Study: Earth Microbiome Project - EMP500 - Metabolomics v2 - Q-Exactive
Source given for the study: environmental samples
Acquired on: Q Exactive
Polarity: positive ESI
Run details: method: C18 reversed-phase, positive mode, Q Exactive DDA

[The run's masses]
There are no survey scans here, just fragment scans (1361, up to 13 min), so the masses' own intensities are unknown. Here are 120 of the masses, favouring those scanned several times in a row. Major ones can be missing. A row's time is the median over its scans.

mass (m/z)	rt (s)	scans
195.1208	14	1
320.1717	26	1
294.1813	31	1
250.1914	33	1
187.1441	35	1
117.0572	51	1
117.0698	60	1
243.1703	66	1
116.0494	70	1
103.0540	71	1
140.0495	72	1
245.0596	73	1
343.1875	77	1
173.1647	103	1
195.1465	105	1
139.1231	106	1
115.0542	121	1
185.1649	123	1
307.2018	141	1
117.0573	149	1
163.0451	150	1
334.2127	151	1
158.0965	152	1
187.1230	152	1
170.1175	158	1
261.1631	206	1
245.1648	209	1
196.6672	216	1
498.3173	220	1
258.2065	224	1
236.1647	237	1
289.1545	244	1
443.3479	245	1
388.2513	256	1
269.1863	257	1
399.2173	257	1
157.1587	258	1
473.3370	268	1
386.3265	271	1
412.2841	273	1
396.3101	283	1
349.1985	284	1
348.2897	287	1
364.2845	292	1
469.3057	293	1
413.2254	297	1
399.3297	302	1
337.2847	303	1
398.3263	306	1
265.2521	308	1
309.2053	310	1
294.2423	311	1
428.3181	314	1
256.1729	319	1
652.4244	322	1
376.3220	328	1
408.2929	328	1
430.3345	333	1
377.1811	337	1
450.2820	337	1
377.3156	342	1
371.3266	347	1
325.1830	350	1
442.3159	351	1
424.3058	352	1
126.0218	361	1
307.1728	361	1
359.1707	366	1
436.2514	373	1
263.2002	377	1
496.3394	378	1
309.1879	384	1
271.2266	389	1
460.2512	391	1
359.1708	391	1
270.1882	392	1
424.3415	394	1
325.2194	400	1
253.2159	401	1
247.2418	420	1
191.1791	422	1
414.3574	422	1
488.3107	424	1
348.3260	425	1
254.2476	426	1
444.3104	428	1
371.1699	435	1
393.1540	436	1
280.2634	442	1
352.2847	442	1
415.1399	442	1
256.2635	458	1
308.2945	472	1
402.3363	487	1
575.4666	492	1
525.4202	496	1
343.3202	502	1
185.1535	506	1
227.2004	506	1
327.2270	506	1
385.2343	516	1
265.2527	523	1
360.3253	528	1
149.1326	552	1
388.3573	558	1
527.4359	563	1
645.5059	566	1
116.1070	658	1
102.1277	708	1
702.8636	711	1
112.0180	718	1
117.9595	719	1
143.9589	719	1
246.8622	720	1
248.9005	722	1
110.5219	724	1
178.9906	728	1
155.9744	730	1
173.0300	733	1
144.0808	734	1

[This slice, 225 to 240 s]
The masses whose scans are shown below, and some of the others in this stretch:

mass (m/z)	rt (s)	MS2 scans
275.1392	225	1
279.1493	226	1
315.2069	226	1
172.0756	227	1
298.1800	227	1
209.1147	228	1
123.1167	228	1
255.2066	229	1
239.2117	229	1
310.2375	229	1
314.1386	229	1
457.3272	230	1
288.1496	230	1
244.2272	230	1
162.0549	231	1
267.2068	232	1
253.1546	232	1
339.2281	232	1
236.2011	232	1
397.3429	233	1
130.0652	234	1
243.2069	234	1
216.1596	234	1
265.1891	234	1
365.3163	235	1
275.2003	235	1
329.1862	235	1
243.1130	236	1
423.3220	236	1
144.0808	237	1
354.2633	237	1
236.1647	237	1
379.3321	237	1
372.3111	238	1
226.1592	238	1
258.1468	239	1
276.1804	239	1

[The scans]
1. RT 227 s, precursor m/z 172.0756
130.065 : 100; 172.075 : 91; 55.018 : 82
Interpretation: Composition C11H10NO+; not identified further. Class: Indoles and derivatives.
Peak assignments: 55.018: C3H3O+ (loss of C8H7N); 130.065: C9H8N+ (loss of C2H2O); 172.075: precursor

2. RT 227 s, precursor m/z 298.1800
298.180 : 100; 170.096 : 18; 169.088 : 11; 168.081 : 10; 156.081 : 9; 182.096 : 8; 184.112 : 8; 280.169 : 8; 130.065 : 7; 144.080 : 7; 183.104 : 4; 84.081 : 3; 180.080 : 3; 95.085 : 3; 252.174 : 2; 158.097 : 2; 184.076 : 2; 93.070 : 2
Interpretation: Composition C19H24NO2+; not identified further.
Peak assignments: 84.081: C5H10N+; 93.070: C7H9+; 95.085: C7H11+; 130.065: C9H8N+ (loss of C10H16O2); 144.080: C10H10N+ (loss of C9H14O2); 156.081: C11H10N+ (loss of C8H14O2); 158.097: C11H12N+ (loss of C8H12O2); 168.081: C12H10N+ (loss of C7H14O2); 169.088: C12H11N+•; 170.096: C12H12N+ (loss of C7H12O2); 180.080: C13H10N+ (loss of C6H14O2); 182.096: C13H12N+ (loss of C6H12O2); 183.104: C13H13N+•; 184.076: C12H10NO+ (loss of C7H14O); 184.112: C13H14N+ (loss of C6H10O2); 252.174: C18H22N+ (loss of CH2O2); 280.169: C19H22NO+ (loss of H2O); 298.180: precursor

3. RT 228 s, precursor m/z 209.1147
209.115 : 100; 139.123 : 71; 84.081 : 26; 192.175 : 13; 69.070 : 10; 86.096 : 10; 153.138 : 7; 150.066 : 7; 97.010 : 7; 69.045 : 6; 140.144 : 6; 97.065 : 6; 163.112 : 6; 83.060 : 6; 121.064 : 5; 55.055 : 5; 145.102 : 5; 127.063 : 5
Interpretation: By mass alone: 139.123 C8H15N2+, 97.065 C6H9O+, 86.096 C5H12N+, 84.081 C5H10N+, 69.070 C5H9+, 55.055 C4H7+. Often a marker: 84.081 (lysine or pipecolate immonium); isomers are possible.

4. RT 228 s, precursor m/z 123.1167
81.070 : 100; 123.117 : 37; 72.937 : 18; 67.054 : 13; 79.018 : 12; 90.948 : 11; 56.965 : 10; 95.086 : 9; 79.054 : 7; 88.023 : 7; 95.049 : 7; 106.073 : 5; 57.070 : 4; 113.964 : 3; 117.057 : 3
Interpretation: Composition C9H15+; not identified further.
Peak assignments: 67.054: C5H7+ (loss of C4H8); 79.054: C6H7+ (loss of C3H8); 81.070: C6H9+ (loss of C3H6); 95.086: C7H11+ (loss of C2H4); 123.117: precursor

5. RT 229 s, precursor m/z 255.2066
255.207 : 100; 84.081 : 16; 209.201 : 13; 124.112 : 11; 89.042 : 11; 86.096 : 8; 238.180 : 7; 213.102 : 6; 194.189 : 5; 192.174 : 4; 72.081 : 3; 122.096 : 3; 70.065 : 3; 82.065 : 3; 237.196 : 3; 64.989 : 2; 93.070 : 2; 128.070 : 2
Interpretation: Best ion formula, uncertain: C14H27N2O2+. Class: Carboxylic acids and derivatives.
Peak assignments: 70.065: C4H8N+ (loss of C10H19NO2); 72.081: C4H10N+ (loss of C10H17NO2); 82.065: C5H8N+ (loss of C9H19NO2); 84.081: C5H10N+ (loss of C9H17NO2); 86.096: C5H12N+ (loss of C9H15NO2); 93.070: C7H9+ (loss of C7H18N2O2); 122.096: C8H12N+ (loss of C6H15NO2); 124.112: C8H14N+ (loss of C6H13NO2); 128.070: C6H10NO2+ (loss of C8H17N); 192.174: C13H22N+ (loss of CH5NO2); 209.201: C13H25N2+ (loss of CH2O2); 237.196: C14H25N2O+ (loss of H2O); 238.180: C14H24NO2+ (loss of NH3); 255.207: precursor

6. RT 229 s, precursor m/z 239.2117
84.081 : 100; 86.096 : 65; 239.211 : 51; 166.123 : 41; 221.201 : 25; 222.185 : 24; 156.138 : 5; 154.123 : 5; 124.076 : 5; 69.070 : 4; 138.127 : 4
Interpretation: Composition C14H27N2O+; not identified further.
Peak assignments: 69.070: C5H9+ (loss of C9H18N2O); 84.081: C5H10N+ (loss of C9H17NO); 86.096: C5H12N+ (loss of C9H15NO); 124.076: C7H10NO+ (loss of C7H17N); 154.123: C9H16NO+ (loss of C5H11N); 156.138: C9H18NO+ (loss of C5H9N); 166.123: C10H16NO+ (loss of C4H11N); 221.201: C14H25N2+ (loss of H2O); 222.185: C14H24NO+ (loss of NH3); 239.211: precursor

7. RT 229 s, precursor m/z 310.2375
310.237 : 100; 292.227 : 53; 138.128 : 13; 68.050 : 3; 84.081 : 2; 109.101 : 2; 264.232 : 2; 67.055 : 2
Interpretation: Composition C18H32NO3+; not identified further.
Peak assignments: 68.050: C4H6N+; 84.081: C5H10N+; 138.128: C9H16N+ (loss of C9H16O3); 292.227: C18H30NO2+ (loss of H2O); 310.237: precursor

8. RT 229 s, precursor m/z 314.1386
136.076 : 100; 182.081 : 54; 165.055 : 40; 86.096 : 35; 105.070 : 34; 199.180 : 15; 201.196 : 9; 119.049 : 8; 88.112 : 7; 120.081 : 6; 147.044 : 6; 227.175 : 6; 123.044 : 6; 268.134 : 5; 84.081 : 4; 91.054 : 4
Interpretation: C18H19NO4, [M+H]+: O=C(CCc1ccccc1)NC(Cc1ccc(O)cc1)C(=O)O or an isomer (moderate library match).
Peak assignments: 91.054: C7H7+; 105.070: C8H9+; 119.049: C8H7O+ (loss of C10H13NO3); 123.044: C7H7O2+ (loss of C11H13NO2); 136.076: C8H10NO+ (loss of C10H10O3); 147.044: C9H7O2+ (loss of C9H13NO2); 165.055: C9H9O3+ (loss of C9H11NO); 182.081: C9H12NO3+ (loss of C9H8O); 268.134: C17H18NO2+ (loss of CH2O2)

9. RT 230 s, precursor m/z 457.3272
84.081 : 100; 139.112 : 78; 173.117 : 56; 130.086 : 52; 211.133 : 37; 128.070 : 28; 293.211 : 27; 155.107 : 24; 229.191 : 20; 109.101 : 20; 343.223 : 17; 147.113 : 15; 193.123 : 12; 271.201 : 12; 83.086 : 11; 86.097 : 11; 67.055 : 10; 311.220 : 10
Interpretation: C24H45N2O6+; most likely C24H44N2O6 as [M+H]+. No structure assigned.
Peak assignments: 67.055: C5H7+; 83.086: C6H11+; 84.081: C5H10N+; 86.097: C5H12N+; 109.101: C8H13+; 128.070: C6H10NO2+; 130.086: C6H12NO2+; 139.112: C9H15O+; 147.113: C6H15N2O2+; 155.107: C9H15O2+; 173.117: C9H17O3+; 193.123: C12H17O2+; 211.133: C12H19O3+; 229.191: C12H25N2O2+; 271.201: C14H27N2O3+ (loss of C10H18O3); 293.211: C18H29O3+ (loss of C6H16N2O3); 343.223: C17H31N2O5+ (loss of C7H14O)

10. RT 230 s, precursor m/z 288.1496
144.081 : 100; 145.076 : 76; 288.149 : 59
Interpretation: C19H18N3+; most likely C19H17N3 as [M+H]+. No structure assigned. Class: Indoles and derivatives.
Peak assignments: 144.081: C10H10N+ (loss of C9H8N2); 145.076: C9H9N2+ (loss of C10H9N); 288.149: precursor

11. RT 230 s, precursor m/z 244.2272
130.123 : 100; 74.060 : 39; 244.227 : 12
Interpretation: C14H30NO2+; most likely C14H29NO2 as [M+H]+. No structure assigned.
Peak assignments: 74.060: C3H8NO+ (loss of C11H22O); 130.123: C7H16NO+ (loss of C7H14O); 244.227: precursor

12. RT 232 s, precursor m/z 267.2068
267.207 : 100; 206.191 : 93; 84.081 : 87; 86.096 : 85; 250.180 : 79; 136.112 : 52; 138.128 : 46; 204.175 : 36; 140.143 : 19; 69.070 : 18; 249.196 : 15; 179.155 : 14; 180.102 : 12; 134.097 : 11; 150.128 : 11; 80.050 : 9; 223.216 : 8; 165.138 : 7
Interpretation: C15H27N2O2+; most likely C15H26N2O2 as [M+H]+. No structure assigned.
Peak assignments: 69.070: C5H9+ (loss of C10H18N2O2); 80.050: C5H6N+ (loss of C10H21NO2); 84.081: C5H10N+ (loss of C10H17NO2); 86.096: C5H12N+ (loss of C10H15NO2); 134.097: C9H12N+ (loss of C6H15NO2); 136.112: C9H14N+ (loss of C6H13NO2); 138.128: C9H16N+ (loss of C6H11NO2); 140.143: C9H18N+ (loss of C6H9NO2); 150.128: C10H16N+ (loss of C5H11NO2); 165.138: C10H17N2+ (loss of C5H10O2); 179.155: C11H19N2+ (loss of C4H8O2); 180.102: C10H14NO2+ (loss of C5H13N); 204.175: C14H22N+ (loss of CH5NO2); 206.191: C14H24N+ (loss of CH3NO2); 223.216: C14H27N2+ (loss of CO2); 249.196: C15H25N2O+ (loss of H2O); 250.180: C15H24NO2+ (loss of NH3); 267.207: precursor

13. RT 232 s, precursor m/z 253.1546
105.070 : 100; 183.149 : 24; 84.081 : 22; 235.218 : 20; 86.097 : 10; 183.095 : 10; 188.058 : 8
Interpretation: Best ion formula, uncertain: C13H21N2O3+.
Peak assignments: 84.081: C5H10N+ (loss of C8H11NO3); 86.097: C5H12N+ (loss of C8H9NO3); 105.070: C8H9+ (loss of C5H12N2O3); 183.149: C10H19N2O+ (loss of C3H2O2)

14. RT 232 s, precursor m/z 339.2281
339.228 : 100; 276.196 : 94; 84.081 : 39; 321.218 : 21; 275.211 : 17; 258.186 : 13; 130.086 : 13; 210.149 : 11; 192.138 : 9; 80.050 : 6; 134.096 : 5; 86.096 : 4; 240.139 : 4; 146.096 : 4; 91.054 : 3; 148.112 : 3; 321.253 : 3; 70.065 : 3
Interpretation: Best ion formula, uncertain: C18H31N2O4+.
Candidates for C18H30N2O4 [M+H]+, with the chance of each: NC(CCCCn1cccc1CCCCCCCC(=O)O)C(=O)O (in silico): 16%; other: 84%
Peak assignments: 80.050: C5H6N+; 84.081: C5H10N+; 86.096: C5H12N+; 130.086: C6H12NO2+; 134.096: C9H12N+; 146.096: C10H12N+ (loss of C8H19NO4); 192.138: C12H18NO+ (loss of C6H13NO3); 210.149: C12H20NO2+ (loss of C6H11NO2); 240.139: C16H18NO+; 258.186: C17H24NO+; 275.211: C17H27N2O+ (loss of CH2O2 + H2O); 276.196: C17H26NO2+ (loss of CH5NO2); 321.218: C18H29N2O3+ (loss of H2O); 339.228: precursor

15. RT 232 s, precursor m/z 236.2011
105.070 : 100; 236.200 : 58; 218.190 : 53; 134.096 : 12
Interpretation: C15H26NO+; most likely C15H25NO as [M+H]+. No structure assigned. Class: Benzene and substituted derivatives.
Peak assignments: 105.070: C8H9+ (loss of C7H17NO); 134.096: C9H12N+ (loss of C6H14O); 218.190: C15H24N+ (loss of H2O); 236.200: precursor

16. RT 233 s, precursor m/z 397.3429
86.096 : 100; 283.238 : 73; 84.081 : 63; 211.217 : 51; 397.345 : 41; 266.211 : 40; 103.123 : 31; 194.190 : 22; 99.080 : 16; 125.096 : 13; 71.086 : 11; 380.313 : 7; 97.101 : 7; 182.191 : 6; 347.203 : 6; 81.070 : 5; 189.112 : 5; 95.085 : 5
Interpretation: Best ion formula, uncertain: C23H45N2O3+.
Peak assignments: 71.086: C5H11+; 81.070: C6H9+; 84.081: C5H10N+; 86.096: C5H12N+; 95.085: C7H11+; 97.101: C7H13+; 99.080: C6H11O+; 103.123: C5H15N2+; 125.096: C8H13O+; 182.191: C12H24N+; 194.190: C13H24N+; 211.217: C13H27N2+ (loss of C10H18O3); 266.211: C16H28NO2+ (loss of C7H17NO); 283.238: C16H31N2O2+ (loss of C7H14O); 397.345: precursor

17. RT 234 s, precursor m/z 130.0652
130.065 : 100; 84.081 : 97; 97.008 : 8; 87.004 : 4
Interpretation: Composition C9H8N+; not identified further. A better scan would help confirm this.

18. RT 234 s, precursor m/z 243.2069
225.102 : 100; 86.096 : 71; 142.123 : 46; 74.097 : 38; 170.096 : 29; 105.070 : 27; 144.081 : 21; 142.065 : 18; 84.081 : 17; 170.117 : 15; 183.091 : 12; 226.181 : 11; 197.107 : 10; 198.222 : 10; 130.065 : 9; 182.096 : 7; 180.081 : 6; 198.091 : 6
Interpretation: Best ion formula, uncertain: C13H27N2O2+. Another ion of the same compound would help confirm this.
Peak assignments: 74.097: C4H12N+ (loss of C9H15NO2); 84.081: C5H10N+ (loss of C8H17NO2); 86.096: C5H12N+ (loss of C8H15NO2); 105.070: C8H9+; 142.123: C8H16NO+ (loss of C5H11NO); 170.117: C9H16NO2+ (loss of C4H11N); 226.181: C13H24NO2+ (loss of NH3)

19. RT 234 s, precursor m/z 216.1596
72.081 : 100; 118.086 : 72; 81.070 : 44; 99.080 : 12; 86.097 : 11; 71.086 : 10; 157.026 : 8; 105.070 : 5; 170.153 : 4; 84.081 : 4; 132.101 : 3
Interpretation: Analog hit: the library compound | CCCCCCCCC(=O)NC(CCC)C(=O)O | [M+H]+ | delta -42.0470 | -C3H6. That gives C11H21NO3 ([M+H]+). Suggests C3H6 fewer (shorter chain). Treat the relationship as a lead only.
Peak assignments: 71.086: C5H11+ (loss of C6H11NO3); 72.081: C4H10N+ (loss of C7H12O3); 81.070: C6H9+ (loss of C5H13NO3); 86.097: C5H12N+ (loss of C6H10O3); 99.080: C6H11O+ (loss of C5H11NO2); 105.070: C8H9+; 118.086: C5H12NO2+ (loss of C6H10O); 132.101: C6H14NO2+ (loss of C5H8O); 170.153: C10H20NO+ (loss of CH2O2)

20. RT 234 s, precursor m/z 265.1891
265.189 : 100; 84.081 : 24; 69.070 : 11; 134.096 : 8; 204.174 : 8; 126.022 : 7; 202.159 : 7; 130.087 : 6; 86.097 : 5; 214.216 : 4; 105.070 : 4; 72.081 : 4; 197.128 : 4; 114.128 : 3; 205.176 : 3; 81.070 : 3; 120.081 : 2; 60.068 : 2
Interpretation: Precursor loses C5H8 to 197.128. By mass alone: 134.096 C9H12N+, 130.087 C6H12NO2+, 120.081 C8H10N+, 105.070 C8H9+, 86.097 C5H12N+, 84.081 C5H10N+, 81.070 C6H9+, 72.081 C4H10N+, 69.070 C5H9+. Often a marker: 86.097 (leucine or isoleucine immonium), 84.081 (lysine or pipecolate immonium); isomers are possible.

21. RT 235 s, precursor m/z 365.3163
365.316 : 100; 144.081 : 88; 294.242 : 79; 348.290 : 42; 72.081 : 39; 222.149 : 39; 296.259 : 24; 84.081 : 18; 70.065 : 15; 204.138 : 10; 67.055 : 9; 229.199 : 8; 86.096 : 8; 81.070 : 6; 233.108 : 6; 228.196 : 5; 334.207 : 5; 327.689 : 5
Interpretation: Composition C22H41N2O2+; not identified further.
Peak assignments: 67.055: C5H7+; 70.065: C4H8N+; 72.081: C4H10N+; 81.070: C6H9+; 84.081: C5H10N+; 86.096: C5H12N+; 144.081: C10H10N+; 222.149: C13H20NO2+ (loss of C9H21N); 228.196: C13H26NO2+ (loss of C9H15N); 294.242: C18H32NO2+ (loss of C4H9N); 296.259: C18H34NO2+ (loss of C4H7N); 348.290: C22H38NO2+ (loss of NH3); 365.316: precursor

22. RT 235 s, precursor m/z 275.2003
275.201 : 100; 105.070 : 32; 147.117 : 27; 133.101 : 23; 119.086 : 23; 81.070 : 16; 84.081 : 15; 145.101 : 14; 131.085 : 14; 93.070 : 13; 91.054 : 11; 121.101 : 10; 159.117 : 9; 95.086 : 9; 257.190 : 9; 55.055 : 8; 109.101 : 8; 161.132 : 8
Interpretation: Precursor loses H2O to 257.190. By mass alone: 161.132 C12H17+, 159.117 C12H15+, 147.117 C11H15+, 145.101 C11H13+, 133.101 C10H13+, 131.085 C10H11+, 121.101 C9H13+, 119.086 C9H11+, 109.101 C8H13+, 105.070 C8H9+, 95.086 C7H11+, 93.070 C7H9+, 91.054 C7H7+, 84.081 C5H10N+, 81.070 C6H9+, 55.055 C4H7+. Often a marker: 91.054 (benzyl or tropylium), 84.081 (lysine or pipecolate immonium); isomers are possible.

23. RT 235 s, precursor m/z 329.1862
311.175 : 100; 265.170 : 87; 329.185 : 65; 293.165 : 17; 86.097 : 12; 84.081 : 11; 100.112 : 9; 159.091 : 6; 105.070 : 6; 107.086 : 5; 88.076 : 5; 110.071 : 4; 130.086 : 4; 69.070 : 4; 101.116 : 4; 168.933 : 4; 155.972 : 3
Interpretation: Best ion formula, uncertain: C19H25N2O3+.
Peak assignments: 69.070: C5H9+; 84.081: C5H10N+; 86.097: C5H12N+; 88.076: C4H10NO+; 100.112: C6H14N+; 105.070: C8H9+; 107.086: C8H11+; 130.086: C6H12NO2+ (loss of C13H13NO); 159.091: C10H11N2+ (loss of C9H14O3); 265.170: C18H21N2+ (loss of CH2O2 + H2O); 293.165: C19H21N2O+ (loss of 2 H2O); 311.175: C19H23N2O2+ (loss of H2O); 329.185: precursor

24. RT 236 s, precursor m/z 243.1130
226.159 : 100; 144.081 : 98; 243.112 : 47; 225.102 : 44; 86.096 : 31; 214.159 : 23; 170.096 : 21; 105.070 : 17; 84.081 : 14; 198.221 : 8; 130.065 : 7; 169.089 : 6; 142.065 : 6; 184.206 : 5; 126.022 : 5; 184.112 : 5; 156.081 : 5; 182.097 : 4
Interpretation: Best ion formula, uncertain: C14H15N2O2+.
Peak assignments: 84.081: C5H10N+ (loss of C9H5NO2); 105.070: C8H9+ (loss of C6H6N2O2); 130.065: C9H8N+ (loss of C5H7NO2); 142.065: C10H8N+ (loss of C4H7NO2); 144.081: C10H10N+ (loss of C4H5NO2); 156.081: C11H10N+ (loss of C3H5NO2); 170.096: C12H12N+ (loss of C2H3NO2); 182.097: C13H12N+ (loss of CH3NO2); 184.112: C13H14N+ (loss of CHNO2); 225.102: C14H13N2O+ (loss of H2O); 243.112: precursor

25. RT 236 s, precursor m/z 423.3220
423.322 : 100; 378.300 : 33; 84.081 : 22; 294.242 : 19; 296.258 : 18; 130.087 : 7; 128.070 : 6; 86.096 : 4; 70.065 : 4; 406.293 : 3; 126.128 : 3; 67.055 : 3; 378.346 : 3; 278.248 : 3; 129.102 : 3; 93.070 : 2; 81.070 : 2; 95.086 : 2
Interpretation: Best ion formula, uncertain: C24H43N2O4+.
Peak assignments: 67.055: C5H7+; 70.065: C4H8N+; 81.070: C6H9+; 84.081: C5H10N+; 86.096: C5H12N+; 93.070: C7H9+; 95.086: C7H11+; 126.128: C8H16N+; 128.070: C6H10NO2+; 129.102: C6H13N2O+; 130.087: C6H12NO2+; 278.248: C18H32NO+ (loss of C6H11NO3); 294.242: C18H32NO2+ (loss of C6H11NO2); 296.258: C18H34NO2+ (loss of C6H9NO2); 378.300: C23H40NO3+ (loss of CH3NO); 423.322: precursor

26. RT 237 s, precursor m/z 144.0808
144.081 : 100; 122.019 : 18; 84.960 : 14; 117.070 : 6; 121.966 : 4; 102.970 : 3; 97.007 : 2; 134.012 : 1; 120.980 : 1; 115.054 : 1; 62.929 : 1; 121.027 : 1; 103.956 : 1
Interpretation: Best ion formula, uncertain: C10H10N+. The call may need more than this one scan.

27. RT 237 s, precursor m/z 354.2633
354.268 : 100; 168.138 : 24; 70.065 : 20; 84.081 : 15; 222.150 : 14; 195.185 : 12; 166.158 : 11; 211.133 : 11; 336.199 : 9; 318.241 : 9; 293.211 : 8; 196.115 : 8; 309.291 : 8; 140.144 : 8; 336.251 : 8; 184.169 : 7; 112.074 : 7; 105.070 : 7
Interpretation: Candidate ion formulas, none certain: C20H36NO4+, score 0.91. The first would be C20H35NO4 as [M+H]+. Under C20H36NO4+: assigned ions: 293.211 C18H29O3+, 222.150 C13H20NO2+, 211.133 C12H19O3+, 184.169 C11H22NO+, 168.138 C10H18NO+, 166.158 C11H20N+, 140.144 C9H18N+, 105.070 C8H9+, 84.081 C5H10N+, 70.065 C4H8N+.

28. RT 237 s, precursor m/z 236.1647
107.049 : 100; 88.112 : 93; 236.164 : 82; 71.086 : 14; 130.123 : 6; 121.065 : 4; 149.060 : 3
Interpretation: C14H22NO2+; most likely C14H21NO2 as [M+H]+. No structure assigned. Class: Phenols.
Candidates for C14H21NO2 [M+H]+, with the chance of each: CCC(C)CNC(=O)CCc1ccc(O)cc1 (in silico): 7%; CCCCCNC(=O)CCc1ccc(O)cc1 (in silico): 6%; CC(C)CCNC(=O)CCc1ccc(O)cc1 (in silico): 4%; other: 83%
Peak assignments: 71.086: C5H11+ (loss of C9H11NO2); 88.112: C5H14N+ (loss of C9H8O2); 107.049: C7H7O+ (loss of C7H15NO); 130.123: C7H16NO+ (loss of C7H6O); 236.164: precursor

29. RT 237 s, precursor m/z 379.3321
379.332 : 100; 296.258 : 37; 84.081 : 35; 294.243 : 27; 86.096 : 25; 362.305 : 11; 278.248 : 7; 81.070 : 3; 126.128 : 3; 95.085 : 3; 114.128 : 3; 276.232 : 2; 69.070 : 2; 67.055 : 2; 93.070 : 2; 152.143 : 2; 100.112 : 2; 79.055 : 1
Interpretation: Composition C23H43N2O2+; not identified further.
Peak assignments: 67.055: C5H7+; 69.070: C5H9+; 81.070: C6H9+; 84.081: C5H10N+; 86.096: C5H12N+; 93.070: C7H9+; 95.085: C7H11+; 100.112: C6H14N+; 114.128: C7H16N+; 126.128: C8H16N+; 152.143: C10H18N+; 276.232: C18H30NO+ (loss of C5H13NO); 278.248: C18H32NO+ (loss of C5H11NO); 294.243: C18H32NO2+ (loss of C5H11N); 296.258: C18H34NO2+ (loss of C5H9N); 362.305: C23H40NO2+ (loss of NH3); 379.332: precursor

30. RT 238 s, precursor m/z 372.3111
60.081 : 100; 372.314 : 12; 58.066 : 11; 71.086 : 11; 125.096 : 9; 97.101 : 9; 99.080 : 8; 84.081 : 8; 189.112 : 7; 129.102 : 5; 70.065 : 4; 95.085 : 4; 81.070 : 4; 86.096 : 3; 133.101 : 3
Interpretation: Composition C21H42NO4+; not identified further.
Peak assignments: 58.066: C3H8N+; 60.081: C3H10N+; 71.086: C5H11+; 84.081: C5H10N+; 97.101: C7H13+; 99.080: C6H11O+; 125.096: C8H13O+; 189.112: C9H17O4+ (loss of C12H25N); 372.314: precursor

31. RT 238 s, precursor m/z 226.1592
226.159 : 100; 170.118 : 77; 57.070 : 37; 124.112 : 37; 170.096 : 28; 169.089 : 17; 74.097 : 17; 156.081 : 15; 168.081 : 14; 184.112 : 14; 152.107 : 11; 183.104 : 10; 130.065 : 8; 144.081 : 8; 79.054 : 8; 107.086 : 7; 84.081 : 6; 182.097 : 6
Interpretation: Best ion formula, uncertain: C16H20N+. Another ion of the same compound would help confirm this.
Peak assignments: 57.070: C4H9+ (loss of C12H11N); 74.097: C4H12N+ (loss of C12H8); 79.054: C6H7+ (loss of C10H13N); 84.081: C5H10N+ (loss of C11H10); 107.086: C8H11+ (loss of C8H9N); 124.112: C8H14N+ (loss of C8H6); 130.065: C9H8N+ (loss of C7H12); 144.081: C10H10N+ (loss of C6H10); 156.081: C11H10N+ (loss of C5H10); 168.081: C12H10N+ (loss of C4H10); 169.089: C12H11N+•; 170.096: C12H12N+ (loss of C4H8); 182.097: C13H12N+ (loss of C3H8); 183.104: C13H13N+•; 184.112: C13H14N+ (loss of C3H6); 226.159: precursor

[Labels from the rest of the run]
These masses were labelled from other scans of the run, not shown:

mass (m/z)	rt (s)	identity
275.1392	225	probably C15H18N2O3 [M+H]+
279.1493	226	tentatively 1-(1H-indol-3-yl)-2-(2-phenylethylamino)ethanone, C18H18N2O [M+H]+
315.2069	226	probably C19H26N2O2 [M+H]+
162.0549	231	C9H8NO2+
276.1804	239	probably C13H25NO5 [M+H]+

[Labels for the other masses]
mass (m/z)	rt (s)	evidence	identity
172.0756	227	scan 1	C11H10NO+
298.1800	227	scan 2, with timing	probably [M+H-NH3]+ of the molecule that gives 315.2069 (C19H26N2O2)
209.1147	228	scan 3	unknown
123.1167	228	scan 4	C9H15+
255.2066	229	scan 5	tentatively C14H27N2O2+
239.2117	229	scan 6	C14H27N2O+
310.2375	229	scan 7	C18H32NO3+
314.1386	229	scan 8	tentatively O=C(CCc1ccccc1)NC(Cc1ccc(O)cc1)C(=O)O or an isomer, C18H19NO4 [M+H]+
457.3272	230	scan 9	probably C24H44N2O6 [M+H]+
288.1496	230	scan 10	probably C19H17N3 [M+H]+
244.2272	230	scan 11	probably C14H29NO2 [M+H]+
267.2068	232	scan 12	probably C15H26N2O2 [M+H]+
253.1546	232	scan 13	tentatively C13H21N2O3+
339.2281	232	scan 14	tentatively C18H31N2O4+
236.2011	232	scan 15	probably C15H25NO [M+H]+
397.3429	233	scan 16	tentatively C23H45N2O3+
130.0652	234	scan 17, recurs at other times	probably C9H8N+ (perhaps background, or a peak's tail)
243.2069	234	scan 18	tentatively C13H27N2O2+
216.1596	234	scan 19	probably C11H21NO3 [M+H]+
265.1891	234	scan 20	unknown
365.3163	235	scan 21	C22H41N2O2+
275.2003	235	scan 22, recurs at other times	unknown (perhaps background, or a peak's tail)
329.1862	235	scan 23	tentatively C19H25N2O3+
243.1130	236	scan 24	tentatively C14H15N2O2+
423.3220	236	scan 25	tentatively C24H43N2O4+
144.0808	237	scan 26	tentatively C10H10N+
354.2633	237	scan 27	unknown
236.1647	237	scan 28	probably C14H21NO2 [M+H]+
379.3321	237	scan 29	C23H43N2O2+
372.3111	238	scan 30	C21H42NO4+
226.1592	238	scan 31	tentatively C16H20N+
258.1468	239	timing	probably [M+Na]+ of the molecule that gives 236.1647 (C14H21NO2)

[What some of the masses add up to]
- At 226 s, 2 masses probably come from one molecule, C19H26N2O2: 315.2069 [M+H]+ and 298.1800 [M+H-NH3]+.
- At 237 s, 2 masses probably come from one molecule, C14H21NO2: 236.1647 [M+H]+ and 258.1468 [M+Na]+.